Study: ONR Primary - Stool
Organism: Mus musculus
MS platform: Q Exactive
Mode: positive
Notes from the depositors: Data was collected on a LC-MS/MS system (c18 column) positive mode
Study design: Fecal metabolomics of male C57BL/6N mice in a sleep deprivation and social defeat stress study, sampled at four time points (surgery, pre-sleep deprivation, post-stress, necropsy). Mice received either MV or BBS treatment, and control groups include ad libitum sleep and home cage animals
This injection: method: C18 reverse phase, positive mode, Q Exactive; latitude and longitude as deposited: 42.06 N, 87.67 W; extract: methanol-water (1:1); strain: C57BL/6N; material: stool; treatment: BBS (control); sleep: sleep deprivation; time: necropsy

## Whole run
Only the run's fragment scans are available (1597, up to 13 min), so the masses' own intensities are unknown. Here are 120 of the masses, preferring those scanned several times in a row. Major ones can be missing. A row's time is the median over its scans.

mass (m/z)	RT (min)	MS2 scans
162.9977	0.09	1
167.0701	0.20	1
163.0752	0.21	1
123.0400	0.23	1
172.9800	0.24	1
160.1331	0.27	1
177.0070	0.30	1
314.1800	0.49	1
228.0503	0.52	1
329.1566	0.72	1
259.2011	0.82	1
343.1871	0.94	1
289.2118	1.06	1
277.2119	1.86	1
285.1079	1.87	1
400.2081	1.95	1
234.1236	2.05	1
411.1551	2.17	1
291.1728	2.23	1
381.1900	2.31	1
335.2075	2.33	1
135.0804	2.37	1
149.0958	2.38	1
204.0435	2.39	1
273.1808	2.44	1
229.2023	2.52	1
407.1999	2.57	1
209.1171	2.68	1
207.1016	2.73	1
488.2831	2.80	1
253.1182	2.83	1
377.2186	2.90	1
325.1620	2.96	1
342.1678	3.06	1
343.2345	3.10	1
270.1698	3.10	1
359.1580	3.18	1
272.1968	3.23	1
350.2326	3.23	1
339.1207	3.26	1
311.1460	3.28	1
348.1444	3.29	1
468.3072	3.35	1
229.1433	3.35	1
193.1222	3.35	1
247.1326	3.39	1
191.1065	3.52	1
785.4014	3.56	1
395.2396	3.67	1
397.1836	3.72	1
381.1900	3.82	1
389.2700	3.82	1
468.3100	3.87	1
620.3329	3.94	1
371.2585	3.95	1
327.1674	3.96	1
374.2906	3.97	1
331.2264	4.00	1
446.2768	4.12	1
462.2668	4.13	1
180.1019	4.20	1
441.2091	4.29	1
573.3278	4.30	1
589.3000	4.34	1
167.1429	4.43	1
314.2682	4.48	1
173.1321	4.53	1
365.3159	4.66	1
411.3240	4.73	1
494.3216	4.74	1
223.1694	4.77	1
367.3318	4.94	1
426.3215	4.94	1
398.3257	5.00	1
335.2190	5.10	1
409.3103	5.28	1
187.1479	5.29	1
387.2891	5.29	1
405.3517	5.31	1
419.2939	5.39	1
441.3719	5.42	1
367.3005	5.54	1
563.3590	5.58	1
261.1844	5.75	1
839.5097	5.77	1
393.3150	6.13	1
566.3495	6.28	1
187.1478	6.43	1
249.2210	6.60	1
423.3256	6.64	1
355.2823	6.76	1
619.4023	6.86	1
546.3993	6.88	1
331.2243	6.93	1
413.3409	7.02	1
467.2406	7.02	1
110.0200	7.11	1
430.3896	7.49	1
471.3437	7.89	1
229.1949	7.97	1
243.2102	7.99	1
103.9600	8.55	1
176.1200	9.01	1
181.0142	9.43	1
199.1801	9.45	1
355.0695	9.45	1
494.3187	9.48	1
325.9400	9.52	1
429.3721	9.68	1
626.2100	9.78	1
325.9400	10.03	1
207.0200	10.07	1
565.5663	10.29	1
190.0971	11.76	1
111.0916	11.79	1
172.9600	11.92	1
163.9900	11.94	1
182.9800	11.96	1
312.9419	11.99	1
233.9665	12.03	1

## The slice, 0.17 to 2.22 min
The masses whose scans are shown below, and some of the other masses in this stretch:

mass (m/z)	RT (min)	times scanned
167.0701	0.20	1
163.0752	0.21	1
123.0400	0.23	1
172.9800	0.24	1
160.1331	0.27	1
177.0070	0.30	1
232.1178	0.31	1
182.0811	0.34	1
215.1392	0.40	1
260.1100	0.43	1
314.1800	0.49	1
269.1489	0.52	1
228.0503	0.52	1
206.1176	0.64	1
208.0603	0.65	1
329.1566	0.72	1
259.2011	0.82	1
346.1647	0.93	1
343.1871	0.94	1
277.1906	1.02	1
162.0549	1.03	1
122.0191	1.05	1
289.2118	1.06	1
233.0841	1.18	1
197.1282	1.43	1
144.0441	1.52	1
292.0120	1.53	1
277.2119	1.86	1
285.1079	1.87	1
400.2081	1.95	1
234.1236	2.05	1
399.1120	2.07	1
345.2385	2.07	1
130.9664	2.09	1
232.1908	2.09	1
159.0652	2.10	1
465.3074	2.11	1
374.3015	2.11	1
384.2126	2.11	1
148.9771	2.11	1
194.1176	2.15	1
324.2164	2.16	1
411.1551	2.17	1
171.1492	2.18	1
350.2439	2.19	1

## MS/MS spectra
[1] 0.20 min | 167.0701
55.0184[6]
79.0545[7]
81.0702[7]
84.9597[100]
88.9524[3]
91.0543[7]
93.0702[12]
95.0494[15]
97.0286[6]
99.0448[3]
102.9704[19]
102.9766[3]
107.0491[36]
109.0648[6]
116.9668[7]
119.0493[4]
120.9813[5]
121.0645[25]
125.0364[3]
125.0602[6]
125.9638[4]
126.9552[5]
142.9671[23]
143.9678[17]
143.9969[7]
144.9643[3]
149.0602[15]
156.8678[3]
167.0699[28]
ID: Composition C9H11O3+; not identified further. Some main peaks are unassigned, so the spectrum may be mixed.

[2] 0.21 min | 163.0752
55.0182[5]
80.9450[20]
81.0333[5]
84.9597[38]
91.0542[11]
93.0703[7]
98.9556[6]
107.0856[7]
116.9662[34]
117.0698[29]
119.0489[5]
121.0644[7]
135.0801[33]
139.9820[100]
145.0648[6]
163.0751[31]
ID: Composition C10H11O2+; not identified further. A better scan would help confirm this. Some main peaks are unassigned, so the spectrum may be mixed.

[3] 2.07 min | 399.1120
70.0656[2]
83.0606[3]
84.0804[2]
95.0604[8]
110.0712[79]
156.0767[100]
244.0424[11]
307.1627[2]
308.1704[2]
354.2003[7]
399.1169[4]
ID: Ranked ion formulas (unconfirmed): C19H19N4O4S+ 0.65. If right, neutral C19H18N4O4S, [M+H]+. If C19H19N4O4S+: fragments: 244.0424 C13H10NO2S+, 156.0767 C6H10N3O2+, 110.0712 C5H8N3+, 95.0604 C5H7N2+. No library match.

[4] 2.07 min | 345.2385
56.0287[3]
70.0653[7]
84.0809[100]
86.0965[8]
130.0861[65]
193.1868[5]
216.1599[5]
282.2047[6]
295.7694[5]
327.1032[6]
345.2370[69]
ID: C17H33N2O5+; most likely C17H32N2O5 as [M+H]+. No structure assigned.
Peaks:
  m/z 70.0653 C4H8N+
  m/z 84.0809 C5H10N+
  m/z 86.0965 C5H12N+
  m/z 130.0861 C6H12NO2+
  m/z 216.1599 C11H22NO3+
  m/z 345.2370 C17H33N2O5+ precursor
Structure candidates for C17H32N2O5 [M+H]+, most likely first:
  NCCCCC(NC(=O)CCCCCCCCCC(=O)O)C(=O)O (in silico) (15%)
  other (85%)

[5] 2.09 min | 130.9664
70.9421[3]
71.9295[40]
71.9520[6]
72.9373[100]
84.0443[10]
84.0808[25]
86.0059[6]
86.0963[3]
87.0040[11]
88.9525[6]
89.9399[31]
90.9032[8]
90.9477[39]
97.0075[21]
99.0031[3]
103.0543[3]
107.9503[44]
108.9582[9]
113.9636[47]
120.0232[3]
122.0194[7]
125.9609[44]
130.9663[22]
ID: Reads as inorganic or metal-containing ion.

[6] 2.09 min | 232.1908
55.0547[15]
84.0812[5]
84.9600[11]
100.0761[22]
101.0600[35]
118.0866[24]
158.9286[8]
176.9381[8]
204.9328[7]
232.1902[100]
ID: Tentative composition C12H26NO3+.
Peaks:
  m/z 55.0547 C4H7+
  m/z 84.0812 C5H10N+
  m/z 100.0761 C5H10NO+
  m/z 101.0600 C5H9O2+
  m/z 118.0866 C5H12NO2+
  m/z 232.1902 C12H26NO3+ precursor

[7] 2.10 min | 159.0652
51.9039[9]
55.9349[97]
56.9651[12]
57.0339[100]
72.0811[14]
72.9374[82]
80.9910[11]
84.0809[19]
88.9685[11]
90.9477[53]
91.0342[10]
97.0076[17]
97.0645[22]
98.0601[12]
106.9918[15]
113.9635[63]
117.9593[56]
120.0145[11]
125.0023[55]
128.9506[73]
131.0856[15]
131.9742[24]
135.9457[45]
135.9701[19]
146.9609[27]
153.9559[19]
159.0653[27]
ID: Small ions: 98.0601 C5H8NO+, 97.0645 C6H9O+, 57.0339 C3H5O+. Formula: undetermined. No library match.

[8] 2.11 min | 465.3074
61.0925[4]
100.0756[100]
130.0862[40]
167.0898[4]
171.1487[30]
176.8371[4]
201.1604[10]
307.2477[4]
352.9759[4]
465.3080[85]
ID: C24H41N4O5+; most likely C24H40N4O5 as [M+H]+. No structure assigned. A better scan would help confirm this.
Peaks:
  m/z 100.0756 C5H10NO+
  m/z 130.0862 C6H12NO2+
  m/z 171.1487 C9H19N2O+
  m/z 201.1604 C10H21N2O2+
  m/z 465.3080 C24H41N4O5+ precursor

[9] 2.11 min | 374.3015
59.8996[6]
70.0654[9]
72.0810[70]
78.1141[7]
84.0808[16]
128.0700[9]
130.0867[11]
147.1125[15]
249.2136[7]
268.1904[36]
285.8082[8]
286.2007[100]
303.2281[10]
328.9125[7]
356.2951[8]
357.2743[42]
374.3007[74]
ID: C19H40N3O4+; most likely C19H39N3O4 as [M+H]+. No structure assigned.
Peaks:
  m/z 70.0654 C4H8N+
  m/z 72.0810 C4H10N+
  m/z 84.0808 C5H10N+
  m/z 128.0700 C6H10NO2+
  m/z 130.0867 C6H12NO2+
  m/z 147.1125 C6H15N2O2+
  m/z 286.2007 C15H28NO4+
  m/z 303.2281 C15H31N2O4+
  m/z 357.2743 C19H37N2O4+
  m/z 374.3007 C19H40N3O4+ precursor
Structure candidates for C19H39N3O4 [M+H]+, most likely first:
  NCCCCNCCCNC(=O)CCCCCCCC(=O)OCCCO (in silico) (9%)
  NCCCCNCCCNC(=O)CC(O)CCCCCCCCC(=O)O (in silico) (4%)
  other (87%)

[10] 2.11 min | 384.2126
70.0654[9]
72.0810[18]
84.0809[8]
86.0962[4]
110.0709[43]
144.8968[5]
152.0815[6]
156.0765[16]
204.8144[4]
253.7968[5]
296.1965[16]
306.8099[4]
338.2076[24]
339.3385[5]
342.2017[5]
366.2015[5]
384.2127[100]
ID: C18H30N3O6+; most likely C18H29N3O6 as [M+H]+. No structure assigned. A better scan would help confirm this.
Peaks:
  m/z 70.0654 C4H8N+
  m/z 72.0810 C4H10N+
  m/z 84.0809 C5H10N+
  m/z 86.0962 C5H12N+
  m/z 110.0709 C5H8N3+
  m/z 152.0815 C7H10N3O+
  m/z 156.0765 C6H10N3O2+
  m/z 296.1965 C15H26N3O3+
  m/z 338.2076 C17H28N3O4+
  m/z 342.2017 C16H28N3O5+
  m/z 366.2015 C18H28N3O5+
  m/z 384.2127 C18H30N3O6+ precursor
Structure candidates for C18H29N3O6 [M+H]+, most likely first:
  O=C(O)CCCCCCCCCC(O)C(=O)NC(Cc1cnc[nH]1)C(=O)O (in silico) (10%)
  other (90%)

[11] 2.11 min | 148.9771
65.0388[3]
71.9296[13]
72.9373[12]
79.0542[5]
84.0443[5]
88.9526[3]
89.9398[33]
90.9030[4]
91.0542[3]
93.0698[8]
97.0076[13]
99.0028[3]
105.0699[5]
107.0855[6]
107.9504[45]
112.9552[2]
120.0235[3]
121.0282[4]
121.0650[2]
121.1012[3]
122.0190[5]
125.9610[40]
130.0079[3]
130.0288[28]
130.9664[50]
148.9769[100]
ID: Reads as inorganic or metal-containing ion.

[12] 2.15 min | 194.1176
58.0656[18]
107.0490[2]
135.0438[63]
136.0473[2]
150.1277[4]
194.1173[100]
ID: Tentatively (4-carboxyphenyl)methyl-trimethylazanium, C[N+](C)(C)Cc1ccc(C(=O)O)cc1 or a related isomer (C11H16NO2, [M]+).
Peaks:
  m/z 58.0656 C3H8N+
  m/z 135.0438 C8H7O2+
  m/z 150.1277 C10H16N+
  m/z 194.1173 C11H16NO2+ precursor
Structure candidates for C11H16NO2 [M]+, most likely first:
  (4-carboxyphenyl)methyl-trimethylazanium, C[N+](C)(C)Cc1ccc(C(=O)O)cc1 (50%)
  (3-carboxyphenyl)methyl-trimethylazanium, C[N+](C)(C)Cc1cccc(C(=O)O)c1 (6%)
  other (44%)

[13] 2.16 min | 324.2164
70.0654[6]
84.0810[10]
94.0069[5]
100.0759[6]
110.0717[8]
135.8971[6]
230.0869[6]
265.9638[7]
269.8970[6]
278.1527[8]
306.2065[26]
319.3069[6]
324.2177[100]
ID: Tentative composition C18H30NO4+.
Peaks:
  m/z 70.0654 C4H8N+
  m/z 84.0810 C5H10N+
  m/z 100.0759 C5H10NO+
  m/z 306.2065 C18H28NO3+
  m/z 324.2177 C18H30NO4+ precursor
Structure candidates for C18H29NO4 [M+H]+, most likely first:
  CCC(O)c1ccc(OCC(O)CN2CCCCC2)c(OC)c1 (13%)
  CCOc1c(OC)cc(CC2CN(CC)CCC2O)cc1OC (9%)
  CCCC1(CO)CCN(CCOc2ccccc2OC)CC1O (3%)
  other (75%)

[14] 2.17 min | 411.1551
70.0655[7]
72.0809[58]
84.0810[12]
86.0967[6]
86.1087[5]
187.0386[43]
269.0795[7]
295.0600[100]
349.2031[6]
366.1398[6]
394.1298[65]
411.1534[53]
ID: Precursor loses NH3 to 394.1298. Ranked ion formulas (unconfirmed): C22H23N2O6+ 0.60; C20H25F2N2O3S+ 0.14; C19H24FN2O7+ 0.14. If C22H23N2O6+: fragment formulas: 394.1298 C22H20NO6+, 295.0600 C17H11O5+, 269.0795 C16H13O4+, 187.0386 C11H7O3+, 86.0967 C5H12N+, 84.0810 C5H10N+, 72.0809 C4H10N+, 70.0655 C4H8N+. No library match.

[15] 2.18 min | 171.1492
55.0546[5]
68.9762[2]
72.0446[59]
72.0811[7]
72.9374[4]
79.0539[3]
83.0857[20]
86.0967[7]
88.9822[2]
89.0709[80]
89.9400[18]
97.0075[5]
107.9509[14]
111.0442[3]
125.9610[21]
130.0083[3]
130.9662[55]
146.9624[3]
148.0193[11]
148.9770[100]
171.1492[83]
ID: Tentative composition C9H19N2O+.

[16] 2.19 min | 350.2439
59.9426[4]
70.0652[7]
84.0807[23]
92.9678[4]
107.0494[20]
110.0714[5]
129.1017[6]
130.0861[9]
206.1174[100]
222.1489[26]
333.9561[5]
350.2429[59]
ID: C19H32N3O3+; most likely C19H31N3O3 as [M+H]+. No structure assigned. A better scan would help confirm this.
Peaks:
  m/z 70.0652 C4H8N+
  m/z 84.0807 C5H10N+
  m/z 107.0494 C7H7O+
  m/z 110.0714 C5H8N3+
  m/z 129.1017 C6H13N2O+
  m/z 130.0861 C6H12NO2+
  m/z 206.1174 C12H16NO2+
  m/z 222.1489 C13H20NO2+
  m/z 350.2429 C19H32N3O3+ precursor
Structure candidates for C19H31N3O3 [M+H]+, most likely first:
  CCC(=O)NCCCCNCCCNC(=O)CCc1ccc(O)cc1 (in silico) (11%)
  other (89%)

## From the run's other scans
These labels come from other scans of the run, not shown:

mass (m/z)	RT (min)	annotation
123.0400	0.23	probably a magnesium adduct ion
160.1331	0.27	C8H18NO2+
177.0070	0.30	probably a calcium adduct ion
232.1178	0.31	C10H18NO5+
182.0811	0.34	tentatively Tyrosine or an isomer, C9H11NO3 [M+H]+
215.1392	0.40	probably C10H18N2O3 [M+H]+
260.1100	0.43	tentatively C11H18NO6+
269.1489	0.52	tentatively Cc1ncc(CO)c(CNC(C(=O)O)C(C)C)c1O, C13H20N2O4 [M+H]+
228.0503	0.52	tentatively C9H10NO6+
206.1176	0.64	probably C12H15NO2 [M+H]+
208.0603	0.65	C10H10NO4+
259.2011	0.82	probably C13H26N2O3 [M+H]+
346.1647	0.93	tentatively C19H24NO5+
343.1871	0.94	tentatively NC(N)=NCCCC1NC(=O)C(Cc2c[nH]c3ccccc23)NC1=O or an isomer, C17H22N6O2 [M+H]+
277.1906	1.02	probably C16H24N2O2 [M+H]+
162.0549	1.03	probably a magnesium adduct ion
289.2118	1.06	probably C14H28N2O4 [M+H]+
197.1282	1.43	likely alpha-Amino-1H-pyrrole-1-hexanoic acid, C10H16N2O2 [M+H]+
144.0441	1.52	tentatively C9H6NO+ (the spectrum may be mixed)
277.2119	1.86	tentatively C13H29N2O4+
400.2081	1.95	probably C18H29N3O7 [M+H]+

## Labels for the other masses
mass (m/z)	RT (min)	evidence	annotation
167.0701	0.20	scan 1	probably C9H11O3+ (the spectrum may be mixed)
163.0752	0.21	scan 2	probably C10H11O2+ (the spectrum may be mixed)
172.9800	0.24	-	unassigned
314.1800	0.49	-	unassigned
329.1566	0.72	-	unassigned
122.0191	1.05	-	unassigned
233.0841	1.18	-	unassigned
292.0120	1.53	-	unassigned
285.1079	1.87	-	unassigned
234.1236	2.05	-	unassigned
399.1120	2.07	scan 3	unassigned
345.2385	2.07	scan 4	probably C17H32N2O5 [M+H]+
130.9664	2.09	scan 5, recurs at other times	probably an inorganic or metal-containing ion (perhaps background, or a peak's tail)
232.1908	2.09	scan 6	tentatively C12H26NO3+
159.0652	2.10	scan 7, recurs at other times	unassigned (perhaps background, or a peak's tail)
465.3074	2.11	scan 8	probably C24H40N4O5 [M+H]+
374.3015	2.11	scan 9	probably C19H39N3O4 [M+H]+
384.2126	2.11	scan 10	probably C18H29N3O6 [M+H]+
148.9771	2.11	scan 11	probably an inorganic or metal-containing ion
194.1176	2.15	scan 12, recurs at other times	tentatively (4-carboxyphenyl)methyl-trimethylazanium or an isomer, C11H16NO2 [M]+, usually a lab contaminant (perhaps background, or a peak's tail)
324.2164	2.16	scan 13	tentatively C18H30NO4+
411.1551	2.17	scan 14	unassigned
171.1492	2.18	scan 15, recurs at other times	tentatively C9H19N2O+ (perhaps background, or a peak's tail)
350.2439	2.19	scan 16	probably C19H31N3O3 [M+H]+